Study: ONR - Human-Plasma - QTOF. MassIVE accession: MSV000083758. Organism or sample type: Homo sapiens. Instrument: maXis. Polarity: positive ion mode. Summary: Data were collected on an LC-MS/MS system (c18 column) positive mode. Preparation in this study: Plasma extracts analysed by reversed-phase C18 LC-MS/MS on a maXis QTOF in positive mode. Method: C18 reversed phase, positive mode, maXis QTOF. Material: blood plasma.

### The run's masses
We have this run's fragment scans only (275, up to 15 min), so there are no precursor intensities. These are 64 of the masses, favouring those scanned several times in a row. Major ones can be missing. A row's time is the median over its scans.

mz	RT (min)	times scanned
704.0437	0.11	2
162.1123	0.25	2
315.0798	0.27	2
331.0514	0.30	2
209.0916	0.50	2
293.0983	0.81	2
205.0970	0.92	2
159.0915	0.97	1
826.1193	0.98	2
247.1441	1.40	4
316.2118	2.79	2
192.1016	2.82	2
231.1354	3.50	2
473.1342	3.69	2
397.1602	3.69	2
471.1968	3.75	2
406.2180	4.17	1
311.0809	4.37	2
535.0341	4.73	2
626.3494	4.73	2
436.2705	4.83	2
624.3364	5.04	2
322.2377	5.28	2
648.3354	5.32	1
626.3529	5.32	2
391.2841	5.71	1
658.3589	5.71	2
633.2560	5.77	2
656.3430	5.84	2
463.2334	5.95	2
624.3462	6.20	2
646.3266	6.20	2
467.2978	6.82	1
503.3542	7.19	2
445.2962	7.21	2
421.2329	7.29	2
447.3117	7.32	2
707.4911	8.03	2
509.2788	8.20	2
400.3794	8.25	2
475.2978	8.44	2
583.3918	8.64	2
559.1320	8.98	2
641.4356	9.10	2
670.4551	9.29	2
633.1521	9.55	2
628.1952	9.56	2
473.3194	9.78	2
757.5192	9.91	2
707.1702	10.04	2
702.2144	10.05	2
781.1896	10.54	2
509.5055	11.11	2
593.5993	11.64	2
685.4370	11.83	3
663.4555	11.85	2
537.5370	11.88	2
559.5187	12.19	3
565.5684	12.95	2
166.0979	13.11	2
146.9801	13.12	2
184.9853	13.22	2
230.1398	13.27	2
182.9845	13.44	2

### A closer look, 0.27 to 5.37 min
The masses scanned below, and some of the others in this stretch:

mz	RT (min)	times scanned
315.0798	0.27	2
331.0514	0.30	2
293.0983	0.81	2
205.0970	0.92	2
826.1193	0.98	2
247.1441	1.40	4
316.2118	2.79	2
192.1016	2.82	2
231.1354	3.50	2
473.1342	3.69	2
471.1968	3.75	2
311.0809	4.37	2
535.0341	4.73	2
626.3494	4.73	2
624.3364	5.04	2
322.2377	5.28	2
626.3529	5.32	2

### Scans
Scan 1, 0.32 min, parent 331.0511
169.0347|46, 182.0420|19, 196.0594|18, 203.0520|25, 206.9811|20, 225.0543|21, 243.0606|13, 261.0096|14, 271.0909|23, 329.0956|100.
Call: Reads as calcium adduct ion (CaC12H19O6S+). A better scan would help confirm this. Estimated probability 0.71.

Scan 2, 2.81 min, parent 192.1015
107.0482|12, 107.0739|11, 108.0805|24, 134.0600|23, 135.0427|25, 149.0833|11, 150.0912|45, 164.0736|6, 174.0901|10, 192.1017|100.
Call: Ion formula probably C11H14NO2+. This spectrum alone may not be enough to confirm it. Estimated probability 0.70.
Peak assignments: m/z 107.0482 C7H7O+ (loss of C4H7NO) | m/z 108.0805 C7H10N+ (loss of C4H4O2) | m/z 134.0600 C8H8NO+ (loss of C3H6O) | m/z 149.0833 C9H11NO+• | m/z 150.0912 C9H12NO+ (loss of C2H2O) | m/z 192.1017 C11H14NO2+ precursor

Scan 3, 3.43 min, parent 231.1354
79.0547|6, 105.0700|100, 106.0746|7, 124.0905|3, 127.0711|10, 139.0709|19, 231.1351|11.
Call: [M+H]+ of C11H14N6; best candidate, uncertain: 2-N-[(2-methylphenyl)methyl]-1,3,5-triazine-2,4,6-triamine, Cc1ccccc1CNc1nc(N)nc(N)n1. Estimated probability 0.51. Likely class: Benzene and substituted derivatives.
Structure candidates for C11H14N6 [M+H]+, most likely first: 2-N-[(2-methylphenyl)methyl]-1,3,5-triazine-2,4,6-triamine, Cc1ccccc1CNc1nc(N)nc(N)n1: 51% | 2-N-[(4-methylphenyl)methyl]-1,3,5-triazine-2,4,6-triamine, Cc1ccc(CNc2nc(N)nc(N)n2)cc1: 4% | other: 45%
Peak assignments: m/z 79.0547 C6H7+ | m/z 231.1351 C11H15N6+ precursor

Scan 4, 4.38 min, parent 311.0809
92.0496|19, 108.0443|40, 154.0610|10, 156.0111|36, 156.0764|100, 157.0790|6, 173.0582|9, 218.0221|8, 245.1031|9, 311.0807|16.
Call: Likely Sulfadimethoxine, COc1cc(NS(=O)(=O)c2ccc(N)cc2)nc(OC)n1 (C12H14N4O4S, [M+H]+). Estimated probability 0.79. Likely class: Benzene and substituted derivatives.
Structure candidates for C12H14N4O4S [M+H]+, most likely first: Sulfadimethoxine, COc1cc(NS(=O)(=O)c2ccc(N)cc2)nc(OC)n1: 79% | sulphamoprine, COc1cc(OC)nc(NS(=O)(=O)c2ccc(N)cc2)n1: 9% | Sulfadoxine, COc1ncnc(NS(=O)(=O)c2ccc(N)cc2)c1OC: 5% | other: 7%
Peak assignments: m/z 92.0496 C6H6N+ (piece *c1ccc(N)cc1) | m/z 108.0443 C6H6NO+ | m/z 154.0610 C6H8N3O2+ (piece *Nc1cc(OC)nc(OC)n1) | m/z 156.0111 C6H6NO2S+ (piece *S(=O)(=O)c1ccc(N)cc1) | m/z 156.0764 C6H10N3O2+ (piece *Nc1cc(OC)nc(OC)n1) | m/z 218.0221 C6H8N3O4S+ (piece *S(=O)(=O)Nc1cc(OC)nc(OC)n1) | m/z 245.1031 C12H13N4O2+ (loss of H2O2S) | m/z 311.0807 C12H15N4O4S+ precursor

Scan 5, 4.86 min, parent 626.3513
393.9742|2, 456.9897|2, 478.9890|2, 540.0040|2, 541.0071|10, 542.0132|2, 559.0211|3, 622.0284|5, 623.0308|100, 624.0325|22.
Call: Composition C32H52NO11+; not identified further. Some main peaks are unassigned, so the spectrum may be mixed.

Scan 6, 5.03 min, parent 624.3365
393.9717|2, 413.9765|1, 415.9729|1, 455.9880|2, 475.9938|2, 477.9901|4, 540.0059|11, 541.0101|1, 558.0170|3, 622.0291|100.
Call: Ion formula probably C32H50NO11+. This spectrum alone may not be enough to confirm it. Some main peaks are unassigned, so the spectrum may be mixed.

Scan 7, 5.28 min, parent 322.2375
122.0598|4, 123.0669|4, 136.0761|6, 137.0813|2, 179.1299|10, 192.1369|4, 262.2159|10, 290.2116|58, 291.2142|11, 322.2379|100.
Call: Tentatively methyl 12-(5-hydroxy-6-methyl-2-pyridinyl)dodecanoate, COC(=O)CCCCCCCCCCCc1ccc(O)c(C)n1 or a related isomer (C19H31NO3, [M+H]+). Estimated probability 0.50.
Structure candidates for C19H31NO3 [M+H]+, most likely first: methyl 12-(5-hydroxy-6-methyl-2-pyridinyl)dodecanoate, COC(=O)CCCCCCCCCCCc1ccc(O)c(C)n1: 27% | other: 73%
Peak assignments: m/z 122.0598 C7H8NO+ | m/z 136.0761 C8H10NO+ | m/z 179.1299 C11H17NO+• | m/z 262.2159 C17H28NO+ (loss of C2H4O2) | m/z 290.2116 C18H28NO2+ (loss of CH4O) | m/z 322.2379 C19H32NO3+ precursor

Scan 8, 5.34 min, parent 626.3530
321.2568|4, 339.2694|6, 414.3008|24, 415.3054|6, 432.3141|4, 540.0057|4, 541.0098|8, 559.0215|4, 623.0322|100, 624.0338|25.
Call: Likely formula C32H51NO11 ([M+H]+, ion C32H52NO11+). Some main peaks are unassigned, so the spectrum may be mixed.

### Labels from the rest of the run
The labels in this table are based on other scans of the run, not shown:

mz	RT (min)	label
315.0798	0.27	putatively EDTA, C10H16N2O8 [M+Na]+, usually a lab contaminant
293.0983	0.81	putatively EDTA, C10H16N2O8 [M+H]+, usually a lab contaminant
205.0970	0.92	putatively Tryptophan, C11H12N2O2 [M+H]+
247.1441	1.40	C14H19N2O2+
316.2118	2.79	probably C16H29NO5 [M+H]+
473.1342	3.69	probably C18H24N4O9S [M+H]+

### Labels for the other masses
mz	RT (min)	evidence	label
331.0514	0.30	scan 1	probably a calcium adduct ion
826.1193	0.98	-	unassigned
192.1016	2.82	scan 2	tentatively C11H14NO2+
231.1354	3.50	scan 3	tentatively 2-N-[(2-methylphenyl)methyl]-1,3,5-triazine-2,4,6-triamine, C11H14N6 [M+H]+
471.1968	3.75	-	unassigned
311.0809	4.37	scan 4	likely Sulfadimethoxine, C12H14N4O4S [M+H]+, often an added standard
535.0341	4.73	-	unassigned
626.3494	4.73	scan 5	probably C32H52NO11+ (the spectrum may be mixed), in a PEG-type series, so probably a contaminant
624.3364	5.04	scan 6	tentatively C32H50NO11+ (the spectrum may be mixed)
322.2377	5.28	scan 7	tentatively methyl 12-(5-hydroxy-6-methyl-2-pyridinyl)dodecanoate or an isomer, C19H31NO3 [M+H]+
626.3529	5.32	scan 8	probably C32H51NO11 [M+H]+ (the spectrum may be mixed)